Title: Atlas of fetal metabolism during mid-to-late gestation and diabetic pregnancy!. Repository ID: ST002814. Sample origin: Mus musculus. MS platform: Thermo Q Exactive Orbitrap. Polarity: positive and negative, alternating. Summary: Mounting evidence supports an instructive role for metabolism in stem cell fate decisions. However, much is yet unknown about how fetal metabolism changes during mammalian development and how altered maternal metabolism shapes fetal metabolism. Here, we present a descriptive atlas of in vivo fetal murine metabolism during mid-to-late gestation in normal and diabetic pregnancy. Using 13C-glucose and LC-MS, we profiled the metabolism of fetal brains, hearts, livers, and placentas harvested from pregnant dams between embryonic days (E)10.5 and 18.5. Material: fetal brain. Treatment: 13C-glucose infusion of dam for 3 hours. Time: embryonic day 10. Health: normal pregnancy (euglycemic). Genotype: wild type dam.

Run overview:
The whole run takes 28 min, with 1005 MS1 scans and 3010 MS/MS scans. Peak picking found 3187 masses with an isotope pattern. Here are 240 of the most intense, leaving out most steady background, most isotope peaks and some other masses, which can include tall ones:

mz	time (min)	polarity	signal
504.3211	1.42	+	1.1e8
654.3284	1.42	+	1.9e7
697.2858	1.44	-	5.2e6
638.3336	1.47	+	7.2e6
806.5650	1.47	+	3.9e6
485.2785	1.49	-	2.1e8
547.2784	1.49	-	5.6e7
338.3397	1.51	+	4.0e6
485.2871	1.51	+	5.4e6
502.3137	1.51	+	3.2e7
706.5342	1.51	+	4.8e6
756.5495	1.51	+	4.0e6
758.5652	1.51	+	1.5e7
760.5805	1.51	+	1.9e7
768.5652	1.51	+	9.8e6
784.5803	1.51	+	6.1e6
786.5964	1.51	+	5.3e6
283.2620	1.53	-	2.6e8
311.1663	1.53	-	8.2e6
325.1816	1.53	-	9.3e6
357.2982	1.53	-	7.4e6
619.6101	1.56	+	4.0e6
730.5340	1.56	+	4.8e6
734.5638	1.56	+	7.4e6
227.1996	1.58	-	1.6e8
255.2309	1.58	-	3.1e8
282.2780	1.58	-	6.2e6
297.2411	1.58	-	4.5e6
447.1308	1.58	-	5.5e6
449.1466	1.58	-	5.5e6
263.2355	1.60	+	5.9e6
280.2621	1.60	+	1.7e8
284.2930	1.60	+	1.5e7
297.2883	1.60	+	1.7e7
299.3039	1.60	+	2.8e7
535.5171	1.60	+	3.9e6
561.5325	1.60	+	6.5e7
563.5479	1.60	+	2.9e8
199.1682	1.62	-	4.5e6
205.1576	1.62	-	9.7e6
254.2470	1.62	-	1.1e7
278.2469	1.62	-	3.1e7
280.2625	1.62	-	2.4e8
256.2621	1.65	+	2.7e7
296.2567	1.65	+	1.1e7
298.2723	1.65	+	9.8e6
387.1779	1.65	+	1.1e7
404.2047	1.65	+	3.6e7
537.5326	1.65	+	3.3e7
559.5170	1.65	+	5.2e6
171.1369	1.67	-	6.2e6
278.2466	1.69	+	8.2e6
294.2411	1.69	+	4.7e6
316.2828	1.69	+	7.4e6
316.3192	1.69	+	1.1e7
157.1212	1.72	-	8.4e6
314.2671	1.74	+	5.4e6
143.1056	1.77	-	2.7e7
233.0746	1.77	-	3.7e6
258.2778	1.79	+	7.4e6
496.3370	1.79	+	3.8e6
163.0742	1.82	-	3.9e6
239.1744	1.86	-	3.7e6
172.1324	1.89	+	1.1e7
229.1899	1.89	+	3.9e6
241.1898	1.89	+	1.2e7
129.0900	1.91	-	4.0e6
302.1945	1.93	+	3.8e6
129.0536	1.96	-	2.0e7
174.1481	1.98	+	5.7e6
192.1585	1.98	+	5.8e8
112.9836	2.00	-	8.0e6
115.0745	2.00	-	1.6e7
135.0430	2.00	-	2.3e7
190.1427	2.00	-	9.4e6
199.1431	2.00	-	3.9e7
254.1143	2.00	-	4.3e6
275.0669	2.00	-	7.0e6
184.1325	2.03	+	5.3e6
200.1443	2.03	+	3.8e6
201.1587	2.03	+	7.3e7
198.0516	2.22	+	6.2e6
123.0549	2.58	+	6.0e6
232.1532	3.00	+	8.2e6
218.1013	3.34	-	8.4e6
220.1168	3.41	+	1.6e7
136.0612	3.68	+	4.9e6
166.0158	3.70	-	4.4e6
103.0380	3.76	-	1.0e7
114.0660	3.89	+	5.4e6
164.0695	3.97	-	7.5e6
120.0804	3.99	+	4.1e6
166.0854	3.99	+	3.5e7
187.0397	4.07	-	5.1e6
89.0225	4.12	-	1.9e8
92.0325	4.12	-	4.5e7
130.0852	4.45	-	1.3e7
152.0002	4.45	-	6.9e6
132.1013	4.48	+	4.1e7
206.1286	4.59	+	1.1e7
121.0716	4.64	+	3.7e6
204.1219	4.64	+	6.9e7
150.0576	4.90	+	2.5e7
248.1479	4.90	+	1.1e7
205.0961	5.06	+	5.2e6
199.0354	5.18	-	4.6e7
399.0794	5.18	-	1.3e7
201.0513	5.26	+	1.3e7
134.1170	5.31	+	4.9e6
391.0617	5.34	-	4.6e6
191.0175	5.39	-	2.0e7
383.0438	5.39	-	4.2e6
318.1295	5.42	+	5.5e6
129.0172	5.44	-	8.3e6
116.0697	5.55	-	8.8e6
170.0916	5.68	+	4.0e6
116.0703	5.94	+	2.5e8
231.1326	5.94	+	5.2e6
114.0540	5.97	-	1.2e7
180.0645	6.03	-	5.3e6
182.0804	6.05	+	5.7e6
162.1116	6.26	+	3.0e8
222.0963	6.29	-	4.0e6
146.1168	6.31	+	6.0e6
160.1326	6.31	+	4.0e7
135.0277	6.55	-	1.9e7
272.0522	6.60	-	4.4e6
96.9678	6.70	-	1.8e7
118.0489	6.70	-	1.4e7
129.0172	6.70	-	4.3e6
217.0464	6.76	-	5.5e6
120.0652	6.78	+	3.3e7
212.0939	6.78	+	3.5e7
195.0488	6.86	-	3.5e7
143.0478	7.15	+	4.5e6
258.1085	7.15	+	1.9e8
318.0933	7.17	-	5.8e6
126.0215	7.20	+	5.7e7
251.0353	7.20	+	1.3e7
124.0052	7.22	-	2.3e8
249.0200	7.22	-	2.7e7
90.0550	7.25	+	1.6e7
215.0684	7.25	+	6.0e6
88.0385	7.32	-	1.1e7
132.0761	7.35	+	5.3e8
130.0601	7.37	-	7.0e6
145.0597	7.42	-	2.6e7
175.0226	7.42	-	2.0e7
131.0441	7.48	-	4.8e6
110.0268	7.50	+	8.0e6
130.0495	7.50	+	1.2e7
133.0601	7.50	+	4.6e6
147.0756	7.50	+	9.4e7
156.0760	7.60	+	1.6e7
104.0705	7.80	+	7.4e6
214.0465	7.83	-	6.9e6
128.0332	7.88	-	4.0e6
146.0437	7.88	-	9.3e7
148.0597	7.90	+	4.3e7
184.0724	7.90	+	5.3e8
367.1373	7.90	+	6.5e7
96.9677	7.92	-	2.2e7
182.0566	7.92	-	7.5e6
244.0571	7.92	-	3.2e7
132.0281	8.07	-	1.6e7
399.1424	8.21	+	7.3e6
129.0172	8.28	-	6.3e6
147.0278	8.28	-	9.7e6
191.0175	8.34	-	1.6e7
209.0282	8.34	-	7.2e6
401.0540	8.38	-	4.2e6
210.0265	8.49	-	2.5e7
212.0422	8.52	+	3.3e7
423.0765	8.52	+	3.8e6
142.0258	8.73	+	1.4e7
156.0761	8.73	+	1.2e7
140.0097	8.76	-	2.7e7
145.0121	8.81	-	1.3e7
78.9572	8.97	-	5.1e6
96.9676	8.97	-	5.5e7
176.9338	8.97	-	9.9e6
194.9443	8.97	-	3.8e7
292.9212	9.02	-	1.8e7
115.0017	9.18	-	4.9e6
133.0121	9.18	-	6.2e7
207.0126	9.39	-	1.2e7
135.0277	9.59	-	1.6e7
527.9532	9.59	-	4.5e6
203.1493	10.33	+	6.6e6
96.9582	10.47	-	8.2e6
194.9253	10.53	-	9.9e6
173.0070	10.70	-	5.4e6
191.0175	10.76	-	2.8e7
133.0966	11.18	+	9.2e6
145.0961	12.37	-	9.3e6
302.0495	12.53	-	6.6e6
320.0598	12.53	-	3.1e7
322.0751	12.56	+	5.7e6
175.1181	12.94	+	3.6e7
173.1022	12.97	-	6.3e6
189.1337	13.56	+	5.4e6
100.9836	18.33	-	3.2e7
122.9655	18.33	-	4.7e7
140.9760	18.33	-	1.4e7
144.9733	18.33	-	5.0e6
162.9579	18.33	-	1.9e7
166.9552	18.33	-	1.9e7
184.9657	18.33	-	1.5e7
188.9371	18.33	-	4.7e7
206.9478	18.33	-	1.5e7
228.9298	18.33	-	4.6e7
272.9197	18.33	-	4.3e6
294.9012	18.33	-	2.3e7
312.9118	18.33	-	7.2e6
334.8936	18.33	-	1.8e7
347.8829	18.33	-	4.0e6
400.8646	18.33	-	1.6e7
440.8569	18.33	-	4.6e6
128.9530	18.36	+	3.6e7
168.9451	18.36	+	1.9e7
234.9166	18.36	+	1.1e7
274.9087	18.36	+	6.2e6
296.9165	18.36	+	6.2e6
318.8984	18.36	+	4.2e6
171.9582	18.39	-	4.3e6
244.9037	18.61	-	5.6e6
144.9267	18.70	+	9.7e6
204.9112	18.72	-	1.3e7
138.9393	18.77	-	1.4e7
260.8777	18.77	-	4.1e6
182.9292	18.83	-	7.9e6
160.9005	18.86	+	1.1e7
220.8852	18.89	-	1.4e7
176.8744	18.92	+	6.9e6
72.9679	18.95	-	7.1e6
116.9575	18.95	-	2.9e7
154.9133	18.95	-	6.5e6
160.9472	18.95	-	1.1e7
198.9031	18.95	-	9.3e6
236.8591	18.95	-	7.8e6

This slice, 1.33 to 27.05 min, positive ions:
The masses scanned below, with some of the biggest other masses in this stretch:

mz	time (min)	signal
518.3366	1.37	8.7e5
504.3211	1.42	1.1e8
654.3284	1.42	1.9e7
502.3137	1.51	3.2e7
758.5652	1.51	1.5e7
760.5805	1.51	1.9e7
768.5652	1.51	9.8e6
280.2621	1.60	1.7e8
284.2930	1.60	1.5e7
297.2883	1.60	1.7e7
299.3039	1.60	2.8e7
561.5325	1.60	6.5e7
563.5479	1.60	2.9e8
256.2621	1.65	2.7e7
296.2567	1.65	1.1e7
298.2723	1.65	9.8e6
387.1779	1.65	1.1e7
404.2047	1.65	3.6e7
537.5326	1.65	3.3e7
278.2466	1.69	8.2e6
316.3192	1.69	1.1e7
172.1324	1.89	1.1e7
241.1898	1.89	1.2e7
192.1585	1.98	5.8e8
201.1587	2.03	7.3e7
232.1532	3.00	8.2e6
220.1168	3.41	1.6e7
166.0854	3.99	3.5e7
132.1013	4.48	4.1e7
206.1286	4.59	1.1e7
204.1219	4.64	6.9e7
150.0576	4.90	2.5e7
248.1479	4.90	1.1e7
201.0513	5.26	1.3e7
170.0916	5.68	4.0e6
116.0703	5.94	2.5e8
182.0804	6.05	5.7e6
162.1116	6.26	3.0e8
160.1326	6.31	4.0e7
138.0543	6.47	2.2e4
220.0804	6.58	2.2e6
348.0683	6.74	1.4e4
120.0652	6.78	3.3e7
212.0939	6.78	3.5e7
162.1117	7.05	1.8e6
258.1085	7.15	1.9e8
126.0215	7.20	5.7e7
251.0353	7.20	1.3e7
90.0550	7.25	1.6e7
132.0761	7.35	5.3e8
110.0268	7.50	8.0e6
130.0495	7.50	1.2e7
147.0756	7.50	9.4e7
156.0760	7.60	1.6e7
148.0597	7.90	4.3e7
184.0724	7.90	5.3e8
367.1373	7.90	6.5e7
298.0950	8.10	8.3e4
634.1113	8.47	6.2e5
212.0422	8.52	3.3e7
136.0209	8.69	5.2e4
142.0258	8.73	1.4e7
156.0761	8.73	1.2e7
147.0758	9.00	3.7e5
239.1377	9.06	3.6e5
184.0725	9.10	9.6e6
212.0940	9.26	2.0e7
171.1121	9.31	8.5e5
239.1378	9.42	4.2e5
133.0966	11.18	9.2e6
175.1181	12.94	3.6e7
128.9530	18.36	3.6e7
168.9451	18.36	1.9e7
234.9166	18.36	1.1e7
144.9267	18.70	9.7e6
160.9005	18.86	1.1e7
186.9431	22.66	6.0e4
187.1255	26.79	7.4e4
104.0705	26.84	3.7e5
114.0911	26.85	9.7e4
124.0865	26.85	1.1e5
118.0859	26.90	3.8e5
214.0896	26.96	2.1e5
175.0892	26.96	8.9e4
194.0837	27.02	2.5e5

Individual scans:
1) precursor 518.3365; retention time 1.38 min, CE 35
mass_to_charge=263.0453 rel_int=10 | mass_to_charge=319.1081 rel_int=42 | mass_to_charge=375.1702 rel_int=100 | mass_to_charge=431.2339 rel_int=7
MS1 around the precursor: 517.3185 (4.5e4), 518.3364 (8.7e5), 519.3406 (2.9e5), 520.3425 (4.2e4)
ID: Tentative formulas, best first: C30H49NO4P+, score 0.83. The first would be C30H48NO4P as [M+H]+. Under C30H49NO4P+: assigned product ions: 431.2339 C25H36O4P+, 375.1702 C21H28O4P+, 319.1081 C17H20O4P+, 263.0453 C13H12O4P+.

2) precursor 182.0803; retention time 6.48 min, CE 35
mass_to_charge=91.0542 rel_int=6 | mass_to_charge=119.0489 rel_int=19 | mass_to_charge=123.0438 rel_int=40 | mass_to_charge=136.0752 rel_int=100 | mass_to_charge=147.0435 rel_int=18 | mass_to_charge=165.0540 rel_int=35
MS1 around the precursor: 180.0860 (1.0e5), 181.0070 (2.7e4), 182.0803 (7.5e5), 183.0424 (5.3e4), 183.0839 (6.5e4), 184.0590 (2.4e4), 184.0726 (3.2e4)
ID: Tyrosine, C9H11NO3, [M+H]+, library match (level 2). SMILES NC(Cc1ccc(O)cc1)C(=O)O.
Peaks:
  165.0540 C9H9O3+ (loss of NH3)
  147.0435 C9H7O2+ (loss of H2O + NH3)
  136.0752 C8H10NO+ (loss of CH2O2)
  123.0438 C7H7O2+ (loss of C2H5NO)
  119.0489 C8H7O+ (loss of CH5NO2)
  91.0542 C7H7+ (loss of C2H5NO3)

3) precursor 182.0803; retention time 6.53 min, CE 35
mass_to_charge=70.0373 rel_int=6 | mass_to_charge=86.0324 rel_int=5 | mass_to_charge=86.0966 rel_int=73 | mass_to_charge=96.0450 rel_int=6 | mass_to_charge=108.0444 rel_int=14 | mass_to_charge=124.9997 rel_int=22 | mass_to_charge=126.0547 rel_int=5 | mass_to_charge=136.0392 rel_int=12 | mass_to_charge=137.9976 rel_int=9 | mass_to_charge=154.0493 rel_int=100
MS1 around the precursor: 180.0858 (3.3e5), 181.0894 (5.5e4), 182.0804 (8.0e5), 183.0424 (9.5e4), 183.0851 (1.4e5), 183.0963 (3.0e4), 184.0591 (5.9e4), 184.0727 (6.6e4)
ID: Composition C9H12NO3+; not identified further.
Peaks:
  154.0493 C7H8NO3+ (loss of C2H4)
  136.0392 C7H6NO2+ (loss of C2H6O)
  126.0547 C6H8NO2+ (loss of C3H4O)
  108.0444 C6H6NO+ (loss of C3H6O2)
  96.0450 C5H6NO+ (loss of C4H6O2)

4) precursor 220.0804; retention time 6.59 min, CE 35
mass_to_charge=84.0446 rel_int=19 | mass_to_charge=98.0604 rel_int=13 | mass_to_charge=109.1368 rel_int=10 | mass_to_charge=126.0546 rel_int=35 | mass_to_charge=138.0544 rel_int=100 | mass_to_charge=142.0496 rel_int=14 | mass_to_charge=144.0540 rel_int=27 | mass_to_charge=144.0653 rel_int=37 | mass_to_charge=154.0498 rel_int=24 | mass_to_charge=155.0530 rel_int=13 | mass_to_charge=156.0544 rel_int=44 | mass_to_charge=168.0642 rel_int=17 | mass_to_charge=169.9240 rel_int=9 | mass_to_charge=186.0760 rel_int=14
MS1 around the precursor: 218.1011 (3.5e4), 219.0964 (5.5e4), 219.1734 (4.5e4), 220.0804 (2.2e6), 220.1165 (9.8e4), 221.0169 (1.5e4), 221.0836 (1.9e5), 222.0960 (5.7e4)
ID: Composition C8H14NO6+; not identified further.
Peaks:
  154.0498 C7H8NO3+
  144.0653 C6H10NO3+ (loss of C2H4O3)
  142.0496 C6H8NO3+ (loss of C2H6O3)
  138.0544 C7H8NO2+
  126.0546 C6H8NO2+ (loss of C2H6O4)
  98.0604 C5H8NO+ (loss of C3H6O5)
  84.0446 C4H6NO+ (loss of C4H8O5)

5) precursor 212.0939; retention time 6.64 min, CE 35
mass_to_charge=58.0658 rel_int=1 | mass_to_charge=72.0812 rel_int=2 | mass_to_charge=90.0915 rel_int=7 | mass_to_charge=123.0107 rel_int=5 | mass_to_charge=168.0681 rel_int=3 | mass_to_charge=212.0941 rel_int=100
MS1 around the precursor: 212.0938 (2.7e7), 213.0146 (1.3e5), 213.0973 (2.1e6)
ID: Composition C7H18NO4S+; not identified further.
Peaks:
  212.0941 C7H18NO4S+ precursor
  168.0681 C5H14NO3S+ (loss of C2H4O)
  123.0107 C3H7O3S+ (loss of C4H11NO)
  90.0915 C4H12NO+ (loss of C3H6O3S)
  72.0812 C4H10N+ (loss of C3H8O4S)
  58.0658 C3H8N+ (loss of C4H10O4S)

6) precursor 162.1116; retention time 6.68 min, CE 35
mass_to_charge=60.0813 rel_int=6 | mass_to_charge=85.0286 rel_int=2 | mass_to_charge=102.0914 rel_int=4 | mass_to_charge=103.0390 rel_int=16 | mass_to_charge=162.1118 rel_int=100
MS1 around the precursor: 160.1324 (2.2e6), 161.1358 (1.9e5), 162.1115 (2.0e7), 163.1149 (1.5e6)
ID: Composition C7H16NO3+; not identified further.
Peaks:
  162.1118 C7H16NO3+ precursor
  103.0390 C4H7O3+ (loss of C3H9N)
  102.0914 C5H12NO+ (loss of C2H4O2)
  85.0286 C4H5O2+
  60.0813 C3H10N+ (loss of C4H6O3)

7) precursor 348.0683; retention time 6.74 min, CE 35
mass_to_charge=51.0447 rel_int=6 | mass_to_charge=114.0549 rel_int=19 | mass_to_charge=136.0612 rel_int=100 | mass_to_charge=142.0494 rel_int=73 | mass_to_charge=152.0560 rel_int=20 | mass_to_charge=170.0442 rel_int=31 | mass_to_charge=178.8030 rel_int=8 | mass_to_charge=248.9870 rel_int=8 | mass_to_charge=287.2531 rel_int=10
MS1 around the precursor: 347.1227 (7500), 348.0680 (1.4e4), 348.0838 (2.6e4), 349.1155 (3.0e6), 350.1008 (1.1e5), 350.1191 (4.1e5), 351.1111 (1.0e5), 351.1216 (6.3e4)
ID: Fragments with one fitting formula: 142.0494 C6H8NO3+, 114.0549 C5H8NO2+. The spectrum may be mixed.

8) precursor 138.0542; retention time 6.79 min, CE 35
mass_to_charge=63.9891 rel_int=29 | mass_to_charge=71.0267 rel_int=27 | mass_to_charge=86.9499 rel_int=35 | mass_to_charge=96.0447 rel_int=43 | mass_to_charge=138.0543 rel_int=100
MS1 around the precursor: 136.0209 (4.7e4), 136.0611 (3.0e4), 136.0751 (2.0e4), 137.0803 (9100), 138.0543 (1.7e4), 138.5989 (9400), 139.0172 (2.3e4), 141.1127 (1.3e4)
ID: Ion formula probably C7H8NO2+.

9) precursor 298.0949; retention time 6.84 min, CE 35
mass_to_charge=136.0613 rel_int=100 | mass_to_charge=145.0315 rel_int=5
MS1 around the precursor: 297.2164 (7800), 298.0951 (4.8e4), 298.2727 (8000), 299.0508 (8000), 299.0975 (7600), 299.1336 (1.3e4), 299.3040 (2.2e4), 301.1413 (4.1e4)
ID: Best structure, with high confidence: 5'-methylthioadenosine, CSCC1OC(n2cnc3c(N)ncnc32)C(O)C1O (C11H15N5O3S, [M+H]+). Likely class: 5'-deoxyribonucleosides.
Structure candidates for C11H15N5O3S [M+H]+, most likely first:
  5'-methylthioadenosine, CSCC1OC(n2cnc3c(N)ncnc32)C(O)C1O (96%)
  none of these (4%)
Peaks:
  145.0315 C6H9O2S+ (loss of C5H7N5O)
  136.0613 C5H6N5+ protonated adenine

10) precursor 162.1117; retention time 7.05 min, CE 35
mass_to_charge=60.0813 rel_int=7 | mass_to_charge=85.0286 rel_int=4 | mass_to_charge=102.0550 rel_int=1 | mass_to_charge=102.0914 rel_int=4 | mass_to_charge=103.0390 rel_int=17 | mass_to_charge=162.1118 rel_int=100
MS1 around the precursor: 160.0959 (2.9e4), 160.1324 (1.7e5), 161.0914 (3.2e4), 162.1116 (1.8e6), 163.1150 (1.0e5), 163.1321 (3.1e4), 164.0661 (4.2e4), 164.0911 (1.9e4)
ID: Composition C7H16NO3+; not identified further.
Peaks:
  162.1118 C7H16NO3+ precursor
  103.0390 C4H7O3+ (loss of C3H9N)
  102.0914 C5H12NO+ (loss of C2H4O2)
  102.0550 C4H8NO2+ (loss of C3H8O)
  85.0286 C4H5O2+
  60.0813 C3H10N+ (loss of C4H6O3)

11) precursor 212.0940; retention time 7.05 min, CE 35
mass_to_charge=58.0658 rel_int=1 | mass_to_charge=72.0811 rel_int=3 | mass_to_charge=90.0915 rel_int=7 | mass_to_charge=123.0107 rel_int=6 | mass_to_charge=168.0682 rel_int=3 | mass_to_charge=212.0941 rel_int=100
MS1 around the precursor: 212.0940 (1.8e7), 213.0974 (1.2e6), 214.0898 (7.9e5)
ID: Composition C7H18NO4S+; not identified further.
Peaks:
  212.0941 C7H18NO4S+ precursor
  168.0682 C5H14NO3S+ (loss of C2H4O)
  123.0107 C3H7O3S+ (loss of C4H11NO)
  90.0915 C4H12NO+ (loss of C3H6O3S)
  72.0811 C4H10N+ (loss of C3H8O4S)
  58.0658 C3H8N+ (loss of C4H10O4S)

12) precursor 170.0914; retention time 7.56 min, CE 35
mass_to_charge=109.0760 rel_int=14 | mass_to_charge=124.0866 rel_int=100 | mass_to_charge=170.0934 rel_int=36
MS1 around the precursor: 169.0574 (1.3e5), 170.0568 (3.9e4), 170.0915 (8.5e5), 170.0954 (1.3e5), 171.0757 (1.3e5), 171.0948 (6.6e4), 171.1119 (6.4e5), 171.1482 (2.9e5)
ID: Likely 1-Methyl-L-histidine, Cn1cnc(CC(N)C(=O)O)c1 (C7H11N3O2, [M+H]+).
Structure candidates for C7H11N3O2 [M+H]+, most likely first:
  1-Methyl-L-histidine, Cn1cnc(CC(N)C(=O)O)c1 (79%)
  3-methylhistidine, Cn1cncc1CC(N)C(=O)O (4%)
  none of these (17%)
Peaks:
  170.0934 C7H12N3O2+ precursor
  124.0866 C6H10N3+ (loss of CH2O2)
  109.0760 C6H9N2+ (loss of CH3NO2)

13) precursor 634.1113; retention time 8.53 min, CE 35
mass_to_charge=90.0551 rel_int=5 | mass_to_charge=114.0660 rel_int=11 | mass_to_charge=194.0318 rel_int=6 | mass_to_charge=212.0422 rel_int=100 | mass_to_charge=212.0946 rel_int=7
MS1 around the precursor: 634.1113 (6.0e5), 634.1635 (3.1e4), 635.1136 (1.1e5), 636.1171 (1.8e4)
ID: Tentative formulas, best first: C20H25N7O15P+, score 0.50. The first would be C20H24N7O15P as [M+H]+. Under C20H25N7O15P+: peaks explained: 212.0422 C4H11N3O5P+, 194.0318 C4H9N3O4P+, 114.0660 C4H8N3O+, 90.0551 C3H8NO2+.

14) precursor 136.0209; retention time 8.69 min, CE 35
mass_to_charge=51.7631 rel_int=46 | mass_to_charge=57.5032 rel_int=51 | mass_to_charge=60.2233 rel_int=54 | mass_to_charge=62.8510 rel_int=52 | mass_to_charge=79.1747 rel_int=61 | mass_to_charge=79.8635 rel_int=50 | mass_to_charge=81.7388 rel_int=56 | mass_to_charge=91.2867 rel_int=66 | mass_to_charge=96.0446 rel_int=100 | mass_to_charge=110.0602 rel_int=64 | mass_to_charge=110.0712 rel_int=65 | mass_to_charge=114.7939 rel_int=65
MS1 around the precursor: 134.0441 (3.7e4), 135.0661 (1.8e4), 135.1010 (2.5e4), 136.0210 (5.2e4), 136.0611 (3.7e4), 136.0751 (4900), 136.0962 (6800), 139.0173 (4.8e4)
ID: Ion formula probably C7H6NS+. Some main peaks are unassigned, so the spectrum may be mixed.

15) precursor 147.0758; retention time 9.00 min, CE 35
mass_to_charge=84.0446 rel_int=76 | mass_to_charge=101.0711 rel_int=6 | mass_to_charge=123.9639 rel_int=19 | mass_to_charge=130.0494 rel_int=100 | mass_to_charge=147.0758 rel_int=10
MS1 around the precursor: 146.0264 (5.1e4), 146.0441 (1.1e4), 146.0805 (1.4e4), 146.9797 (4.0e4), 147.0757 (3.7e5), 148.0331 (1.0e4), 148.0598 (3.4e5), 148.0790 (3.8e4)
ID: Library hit: Glutamine; C5H10N2O3; [M+H]+; NC(=O)CCC(N)C(=O)O.
Peaks:
  147.0758 C5H11N2O3+ precursor
  130.0494 C5H8NO3+ (loss of NH3)
  101.0711 C4H9N2O+ (loss of CH2O2)
  84.0446 C4H6NO+ (loss of CH5NO2)

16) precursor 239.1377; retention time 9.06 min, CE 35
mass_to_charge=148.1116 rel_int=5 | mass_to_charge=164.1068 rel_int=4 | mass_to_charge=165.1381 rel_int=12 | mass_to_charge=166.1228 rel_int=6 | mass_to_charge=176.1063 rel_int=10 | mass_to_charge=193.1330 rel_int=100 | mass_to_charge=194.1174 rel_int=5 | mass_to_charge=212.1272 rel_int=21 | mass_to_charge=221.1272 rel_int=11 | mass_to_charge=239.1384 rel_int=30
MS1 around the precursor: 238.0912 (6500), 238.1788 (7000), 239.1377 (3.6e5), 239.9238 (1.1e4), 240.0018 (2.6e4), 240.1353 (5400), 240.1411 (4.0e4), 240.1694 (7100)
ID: Composition C12H19N2O3+; not identified further.
Structure candidates for C12H18N2O3 [M+H]+, most likely first:
  O=C(O)C1C2CNCC(C2)C2CCCC(=O)N21 (4%)
  2-amino-6-(2-formyl-5-methylpyrrol-1-yl)hexanoic acid, Cc1ccc(C=O)n1CCCCC(N)C(=O)O (in silico) (4%)
  O=C(O)C1CC2(CN1)CC1(CCCC1)NC2=O (3%)
  none of these (89%)
Peaks:
  239.1384 C12H19N2O3+ precursor
  221.1272 C12H17N2O2+ (loss of H2O)
  212.1272 C11H18NO3+ (loss of HCN)
  194.1174 C11H16NO2+ (loss of CH3NO)
  193.1330 C11H17N2O+ (loss of CH2O2)
  176.1063 C11H14NO+ (loss of CH5NO2)
  166.1228 C10H16NO+ (loss of C2H3NO2)
  165.1381 C10H17N2+ (loss of C2H2O3)
  164.1068 C10H14NO+ (loss of C2H5NO2)
  148.1116 C10H14N+ (loss of C2H5NO3)

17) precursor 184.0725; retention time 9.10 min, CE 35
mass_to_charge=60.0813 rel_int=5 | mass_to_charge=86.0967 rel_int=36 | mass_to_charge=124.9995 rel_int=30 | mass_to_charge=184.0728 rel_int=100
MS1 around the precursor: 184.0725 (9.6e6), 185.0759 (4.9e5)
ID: Composition C5H15NO4P+; not identified further.
Peaks:
  184.0728 C5H15NO4P+ precursor
  124.9995 C2H6O4P+ (loss of C3H9N)
  86.0967 C5H12N+ (loss of H3PO4)
  60.0813 C3H10N+ (loss of C2H5O4P)

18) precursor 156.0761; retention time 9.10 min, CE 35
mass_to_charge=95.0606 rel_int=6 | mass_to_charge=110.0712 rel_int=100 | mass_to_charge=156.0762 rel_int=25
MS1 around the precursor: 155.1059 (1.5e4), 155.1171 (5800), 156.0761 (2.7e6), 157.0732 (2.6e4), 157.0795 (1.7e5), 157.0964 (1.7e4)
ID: Best structure, with high confidence: histidine, NC(Cc1c[nH]cn1)C(=O)O (C6H9N3O2, [M+H]+).
Structure candidates for C6H9N3O2 [M+H]+, most likely first:
  histidine, NC(Cc1c[nH]cn1)C(=O)O (91%)
  none of these (9%)
Peaks:
  156.0762 C6H10N3O2+ precursor
  110.0712 C5H8N3+ histidine immonium
  95.0606 C5H7N2+ (loss of CH3NO2)

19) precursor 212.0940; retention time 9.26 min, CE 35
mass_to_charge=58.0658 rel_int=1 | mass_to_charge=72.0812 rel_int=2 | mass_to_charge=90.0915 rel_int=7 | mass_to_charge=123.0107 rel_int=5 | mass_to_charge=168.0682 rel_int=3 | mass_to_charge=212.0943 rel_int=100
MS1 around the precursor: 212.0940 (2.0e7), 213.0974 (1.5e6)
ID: Composition C7H18NO4S+; not identified further. Likely class: Organic sulfonic acids and derivatives.
Peaks:
  212.0943 C7H18NO4S+ precursor
  168.0682 C5H14NO3S+ (loss of C2H4O)
  123.0107 C3H7O3S+ (loss of C4H11NO)
  90.0915 C4H12NO+ (loss of C3H6O3S)
  72.0812 C4H10N+ (loss of C3H8O4S)
  58.0658 C3H8N+ (loss of C4H10O4S)

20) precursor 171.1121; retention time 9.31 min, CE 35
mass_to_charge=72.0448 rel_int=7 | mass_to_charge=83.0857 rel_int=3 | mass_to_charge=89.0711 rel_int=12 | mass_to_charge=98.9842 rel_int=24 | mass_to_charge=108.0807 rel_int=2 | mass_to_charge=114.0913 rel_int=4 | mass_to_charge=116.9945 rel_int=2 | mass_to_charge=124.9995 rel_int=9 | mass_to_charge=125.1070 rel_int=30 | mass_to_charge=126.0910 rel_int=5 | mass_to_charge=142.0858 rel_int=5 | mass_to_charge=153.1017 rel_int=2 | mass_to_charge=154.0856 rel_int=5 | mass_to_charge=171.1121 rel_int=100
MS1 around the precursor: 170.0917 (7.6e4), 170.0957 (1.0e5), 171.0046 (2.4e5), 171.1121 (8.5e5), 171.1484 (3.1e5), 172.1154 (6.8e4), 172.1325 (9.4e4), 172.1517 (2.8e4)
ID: Composition C8H15N2O2+; not identified further.
Peaks:
  171.1121 C8H15N2O2+ precursor
  154.0856 C8H12NO2+ (loss of NH3)
  153.1017 C8H13N2O+ (loss of H2O)
  142.0858 C7H12NO2+ (loss of CH3N)
  126.0910 C7H12NO+ (loss of CH3NO)
  125.1070 C7H13N2+ (loss of CH2O2)
  114.0913 C6H12NO+ (loss of C2H3NO)
  108.0807 C7H10N+ (loss of CH5NO2)
  89.0711 C3H9N2O+ (loss of C5H6O)
  83.0857 C6H11+ (loss of C2H4N2O2)
  72.0448 C3H6NO+ (loss of C5H9NO)

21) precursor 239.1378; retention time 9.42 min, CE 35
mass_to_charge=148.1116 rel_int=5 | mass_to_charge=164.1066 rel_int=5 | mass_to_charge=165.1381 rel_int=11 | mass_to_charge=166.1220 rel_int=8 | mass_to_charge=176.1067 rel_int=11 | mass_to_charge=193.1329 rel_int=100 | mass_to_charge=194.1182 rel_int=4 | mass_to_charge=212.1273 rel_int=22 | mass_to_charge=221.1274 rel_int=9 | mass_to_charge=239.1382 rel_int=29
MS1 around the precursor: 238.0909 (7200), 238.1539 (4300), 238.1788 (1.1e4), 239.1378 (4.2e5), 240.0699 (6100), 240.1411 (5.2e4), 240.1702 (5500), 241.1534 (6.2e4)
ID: Composition C12H19N2O3+; not identified further. Likely class: Carboxylic acids and derivatives.
Structure candidates for C12H18N2O3 [M+H]+, most likely first:
  O=C(O)C1C2CNCC(C2)C2CCCC(=O)N21 (4%)
  2-amino-6-(2-formyl-5-methylpyrrol-1-yl)hexanoic acid, Cc1ccc(C=O)n1CCCCC(N)C(=O)O (in silico) (4%)
  O=C(O)C1CC2(CN1)CC1(CCCC1)NC2=O (3%)
  none of these (89%)
Peaks:
  239.1382 C12H19N2O3+ precursor
  221.1274 C12H17N2O2+ (loss of H2O)
  212.1273 C11H18NO3+ (loss of HCN)
  194.1182 C11H16NO2+ (loss of CH3NO)
  193.1329 C11H17N2O+ (loss of CH2O2)
  176.1067 C11H14NO+ (loss of CH5NO2)
  166.1220 C10H16NO+ (loss of C2H3NO2)
  165.1381 C10H17N2+ (loss of C2H2O3)
  164.1066 C10H14NO+ (loss of C2H5NO2)
  148.1116 C10H14N+ (loss of C2H5NO3)

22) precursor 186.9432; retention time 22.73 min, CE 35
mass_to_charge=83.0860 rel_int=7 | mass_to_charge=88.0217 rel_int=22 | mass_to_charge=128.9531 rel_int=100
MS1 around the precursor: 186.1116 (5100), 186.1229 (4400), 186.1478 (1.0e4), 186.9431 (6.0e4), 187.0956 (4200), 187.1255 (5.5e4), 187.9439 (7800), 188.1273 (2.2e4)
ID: Likely inorganic or metal-containing ion. The spectrum may be mixed.

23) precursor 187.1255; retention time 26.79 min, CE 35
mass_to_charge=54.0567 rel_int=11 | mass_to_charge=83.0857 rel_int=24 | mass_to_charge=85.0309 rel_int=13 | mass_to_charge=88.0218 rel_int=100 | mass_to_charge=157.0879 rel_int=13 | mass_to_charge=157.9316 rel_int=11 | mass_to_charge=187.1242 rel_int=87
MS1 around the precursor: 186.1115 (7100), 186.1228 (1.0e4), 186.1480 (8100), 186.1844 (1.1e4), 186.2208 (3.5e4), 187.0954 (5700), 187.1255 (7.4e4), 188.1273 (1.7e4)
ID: Fragments with one fitting formula: 83.0857 C6H11+. Tentative formulas, best first: C9H19N2S+, score 0.48.

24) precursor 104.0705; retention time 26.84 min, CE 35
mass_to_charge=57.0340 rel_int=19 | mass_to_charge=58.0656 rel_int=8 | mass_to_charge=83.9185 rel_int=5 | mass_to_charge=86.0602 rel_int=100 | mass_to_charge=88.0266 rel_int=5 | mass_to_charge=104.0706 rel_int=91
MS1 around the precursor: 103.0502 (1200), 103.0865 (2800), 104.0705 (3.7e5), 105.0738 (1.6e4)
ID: Tentatively 3-aminoisobutanoic acid, CC(CN)C(=O)O (C4H9NO2, [M+H]+).
Structure candidates for C4H9NO2 [M+H]+, most likely first:
  3-aminoisobutanoic acid, CC(CN)C(=O)O (62%)
  none of these (38%)
Peaks:
  104.0706 C4H10NO2+ precursor
  86.0602 C4H8NO+ (loss of H2O)
  58.0656 C3H8N+ (loss of CH2O2)
  57.0340 C3H5O+ (loss of CH5NO)

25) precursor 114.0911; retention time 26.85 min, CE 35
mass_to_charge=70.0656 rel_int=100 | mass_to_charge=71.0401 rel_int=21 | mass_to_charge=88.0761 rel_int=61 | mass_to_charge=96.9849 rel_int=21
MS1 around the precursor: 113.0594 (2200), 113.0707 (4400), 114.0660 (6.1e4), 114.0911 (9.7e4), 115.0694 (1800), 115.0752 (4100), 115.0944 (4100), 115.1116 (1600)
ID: C6H12NO+; most likely C6H11NO as [M+H]+. No structure assigned.
Structure candidates for C6H11NO [M+H]+, most likely first:
  2,4,5-trimethyl-2,5-dihydro-1,3-oxazole, CC1=NC(C)OC1C (26%)
  none of these (74%)
Peaks:
  88.0761 C4H10NO+ (loss of C2H2)
  70.0656 C4H8N+ (loss of C2H4O)

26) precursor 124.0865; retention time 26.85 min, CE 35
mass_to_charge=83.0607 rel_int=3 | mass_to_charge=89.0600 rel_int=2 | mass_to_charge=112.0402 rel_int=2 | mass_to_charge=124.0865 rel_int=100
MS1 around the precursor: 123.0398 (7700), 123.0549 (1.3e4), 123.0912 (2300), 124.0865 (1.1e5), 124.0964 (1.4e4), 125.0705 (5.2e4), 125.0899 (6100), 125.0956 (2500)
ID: Ion formula probably C6H10N3+.

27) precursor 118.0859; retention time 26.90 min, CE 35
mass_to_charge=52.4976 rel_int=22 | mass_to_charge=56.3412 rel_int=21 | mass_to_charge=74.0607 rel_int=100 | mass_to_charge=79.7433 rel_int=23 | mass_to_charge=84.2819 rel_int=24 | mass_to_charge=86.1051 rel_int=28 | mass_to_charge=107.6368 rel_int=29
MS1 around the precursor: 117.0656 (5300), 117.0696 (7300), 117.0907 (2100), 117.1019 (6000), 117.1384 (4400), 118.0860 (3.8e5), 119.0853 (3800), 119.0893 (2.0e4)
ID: Composition C5H12NO2+; not identified further. This scan alone may not settle the call. Some main peaks are unassigned, so the spectrum may be mixed.

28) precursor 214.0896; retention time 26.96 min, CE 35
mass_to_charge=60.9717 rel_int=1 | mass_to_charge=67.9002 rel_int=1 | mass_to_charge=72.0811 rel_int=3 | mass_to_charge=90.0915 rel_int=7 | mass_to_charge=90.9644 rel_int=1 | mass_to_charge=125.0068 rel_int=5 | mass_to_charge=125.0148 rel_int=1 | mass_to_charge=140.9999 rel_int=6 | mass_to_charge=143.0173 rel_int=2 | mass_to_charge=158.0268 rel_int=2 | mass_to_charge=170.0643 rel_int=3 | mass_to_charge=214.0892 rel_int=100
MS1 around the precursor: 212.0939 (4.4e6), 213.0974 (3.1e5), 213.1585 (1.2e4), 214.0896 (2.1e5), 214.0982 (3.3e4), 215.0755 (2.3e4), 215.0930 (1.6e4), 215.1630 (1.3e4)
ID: Ion formula probably C7H18NO4S+. What was isolated is the M+2 isotope of that ion.

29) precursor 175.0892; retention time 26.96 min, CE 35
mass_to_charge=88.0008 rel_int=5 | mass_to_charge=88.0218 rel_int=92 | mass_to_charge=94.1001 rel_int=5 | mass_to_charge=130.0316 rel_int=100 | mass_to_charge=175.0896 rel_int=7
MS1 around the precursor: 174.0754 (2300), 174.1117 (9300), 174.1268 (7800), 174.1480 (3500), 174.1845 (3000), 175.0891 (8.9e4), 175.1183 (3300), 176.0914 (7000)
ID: Ion formula probably C7H15N2OS+.
Peaks:
  175.0896 C7H15N2OS+ precursor
  130.0316 C5H8NOS+ (loss of C2H7N)
  88.0218 C3H6NS+ (loss of C4H9NO)

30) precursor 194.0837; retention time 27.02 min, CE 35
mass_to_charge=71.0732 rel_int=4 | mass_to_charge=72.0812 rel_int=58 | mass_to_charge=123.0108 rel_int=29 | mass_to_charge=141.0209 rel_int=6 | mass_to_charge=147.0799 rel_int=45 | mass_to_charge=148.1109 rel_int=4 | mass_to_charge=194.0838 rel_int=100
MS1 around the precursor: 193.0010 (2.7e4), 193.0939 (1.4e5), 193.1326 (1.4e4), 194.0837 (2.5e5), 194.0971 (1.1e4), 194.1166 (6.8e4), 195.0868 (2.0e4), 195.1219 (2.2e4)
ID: C7H16NO3S+; most likely C7H17NO4S as [M+H-H2O]+. No structure assigned. This scan alone may not settle the call.
Structure candidates for C7H17NO4S [M+H-H2O]+, most likely first:
  3-[2-hydroxypropyl(methyl)amino]propane-1-sulfonic acid, CC(O)CN(C)CCCS(=O)(=O)O (32%)
  none of these (68%)
Peaks:
  194.0838 C7H16NO3S+ precursor
  123.0108 C3H7O3S+ (loss of C4H9N)
  72.0812 C4H10N+ (loss of C3H6O3S)

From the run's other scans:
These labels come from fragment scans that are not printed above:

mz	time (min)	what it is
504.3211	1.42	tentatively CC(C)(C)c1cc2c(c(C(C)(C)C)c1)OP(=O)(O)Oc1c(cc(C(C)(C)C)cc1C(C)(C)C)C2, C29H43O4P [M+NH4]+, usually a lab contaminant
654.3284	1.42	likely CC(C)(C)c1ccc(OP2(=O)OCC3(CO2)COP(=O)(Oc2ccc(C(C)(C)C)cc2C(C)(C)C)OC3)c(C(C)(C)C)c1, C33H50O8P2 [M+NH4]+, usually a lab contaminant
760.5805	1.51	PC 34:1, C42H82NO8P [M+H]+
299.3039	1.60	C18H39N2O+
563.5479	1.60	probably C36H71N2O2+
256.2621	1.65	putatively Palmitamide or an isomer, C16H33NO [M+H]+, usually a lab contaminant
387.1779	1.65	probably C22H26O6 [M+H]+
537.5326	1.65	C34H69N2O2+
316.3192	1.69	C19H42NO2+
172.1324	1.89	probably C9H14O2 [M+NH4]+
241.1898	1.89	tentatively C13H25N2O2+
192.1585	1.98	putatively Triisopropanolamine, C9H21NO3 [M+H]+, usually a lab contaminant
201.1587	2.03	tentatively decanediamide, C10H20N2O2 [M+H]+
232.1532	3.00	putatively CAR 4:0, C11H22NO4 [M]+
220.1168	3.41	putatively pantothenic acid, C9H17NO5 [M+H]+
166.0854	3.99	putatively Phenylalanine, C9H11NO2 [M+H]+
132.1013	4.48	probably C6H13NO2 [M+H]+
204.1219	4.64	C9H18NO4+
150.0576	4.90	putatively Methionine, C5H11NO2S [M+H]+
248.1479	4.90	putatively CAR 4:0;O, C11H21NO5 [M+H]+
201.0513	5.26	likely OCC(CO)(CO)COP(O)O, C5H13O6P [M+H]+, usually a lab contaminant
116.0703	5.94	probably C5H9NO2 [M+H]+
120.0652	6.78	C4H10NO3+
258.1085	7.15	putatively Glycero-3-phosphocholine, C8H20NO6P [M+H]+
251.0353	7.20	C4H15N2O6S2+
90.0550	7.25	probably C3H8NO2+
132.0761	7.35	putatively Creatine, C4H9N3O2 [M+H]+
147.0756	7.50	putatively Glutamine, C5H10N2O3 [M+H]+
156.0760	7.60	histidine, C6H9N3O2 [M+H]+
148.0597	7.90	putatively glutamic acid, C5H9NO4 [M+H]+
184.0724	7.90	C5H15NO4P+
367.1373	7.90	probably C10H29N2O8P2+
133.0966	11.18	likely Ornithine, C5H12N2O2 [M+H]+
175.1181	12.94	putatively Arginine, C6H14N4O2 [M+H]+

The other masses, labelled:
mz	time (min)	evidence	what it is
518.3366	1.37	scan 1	no label
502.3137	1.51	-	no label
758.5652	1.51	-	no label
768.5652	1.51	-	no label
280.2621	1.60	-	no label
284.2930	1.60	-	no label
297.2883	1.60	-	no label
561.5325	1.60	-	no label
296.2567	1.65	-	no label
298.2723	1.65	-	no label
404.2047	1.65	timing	probably [M+NH4]+ of the molecule that gives 387.1779 (C22H26O6)
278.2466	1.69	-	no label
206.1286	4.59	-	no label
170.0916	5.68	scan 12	likely 1-Methyl-L-histidine, C7H11N3O2 [M+H]+
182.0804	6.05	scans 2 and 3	putatively Tyrosine, C9H11NO3 [M+H]+
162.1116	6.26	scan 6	C7H16NO3+
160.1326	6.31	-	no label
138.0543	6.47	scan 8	tentatively C7H8NO2+
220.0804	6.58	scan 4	C8H14NO6+
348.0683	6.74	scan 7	no label
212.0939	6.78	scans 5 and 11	C7H18NO4S+
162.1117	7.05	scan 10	C7H16NO3+
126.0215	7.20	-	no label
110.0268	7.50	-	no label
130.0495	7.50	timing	probably [M+H-NH3]+ of the molecule that gives 147.0756 (putatively Glutamine)
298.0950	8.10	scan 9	5'-methylthioadenosine, C11H15N5O3S [M+H]+
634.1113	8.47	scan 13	no label
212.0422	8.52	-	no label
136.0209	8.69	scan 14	tentatively C7H6NS+ (the spectrum may be mixed)
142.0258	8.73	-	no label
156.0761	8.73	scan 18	histidine, C6H9N3O2 [M+H]+
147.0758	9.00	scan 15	putatively Glutamine, C5H10N2O3 [M+H]+
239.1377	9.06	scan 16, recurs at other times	C12H19N2O3+ (perhaps background, or a peak's tail)
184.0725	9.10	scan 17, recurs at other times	C5H15NO4P+ (perhaps background, or a peak's tail)
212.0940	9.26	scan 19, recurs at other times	C7H18NO4S+ (perhaps background, or a peak's tail)
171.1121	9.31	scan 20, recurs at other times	C8H15N2O2+ (perhaps background, or a peak's tail)
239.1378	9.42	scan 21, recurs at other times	C12H19N2O3+ (perhaps background, or a peak's tail)
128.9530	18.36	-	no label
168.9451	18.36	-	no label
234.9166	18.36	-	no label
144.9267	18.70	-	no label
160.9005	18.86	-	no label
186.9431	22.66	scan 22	probably an inorganic or metal-containing ion
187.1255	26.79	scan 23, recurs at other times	no label (perhaps background, or a peak's tail)
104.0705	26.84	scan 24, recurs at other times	tentatively 3-aminoisobutanoic acid, C4H9NO2 [M+H]+ (perhaps background, or a peak's tail)
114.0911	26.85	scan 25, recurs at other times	probably C6H11NO [M+H]+ (perhaps background, or a peak's tail)
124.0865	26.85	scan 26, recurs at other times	tentatively C6H10N3+ (perhaps background, or a peak's tail)
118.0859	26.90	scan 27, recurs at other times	probably C5H12NO2+ (the spectrum may be mixed) (perhaps background, or a peak's tail)
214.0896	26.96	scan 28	perhaps an isotope peak of C7H18NO4S+
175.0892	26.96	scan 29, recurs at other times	tentatively C7H15N2OS+ (perhaps background, or a peak's tail)
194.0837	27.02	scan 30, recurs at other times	probably C7H17NO4S [M+H-H2O]+ (perhaps background, or a peak's tail)

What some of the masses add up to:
- At 1.65 min, 2 masses probably come from one molecule, C22H26O6: 387.1779 [M+H]+ and 404.2047 [M+NH4]+.
- At 7.50 min, 2 masses probably come from one molecule, putatively Glutamine (C5H10N2O3): 147.0756 [M+H]+ and 130.0495 [M+H-NH3]+.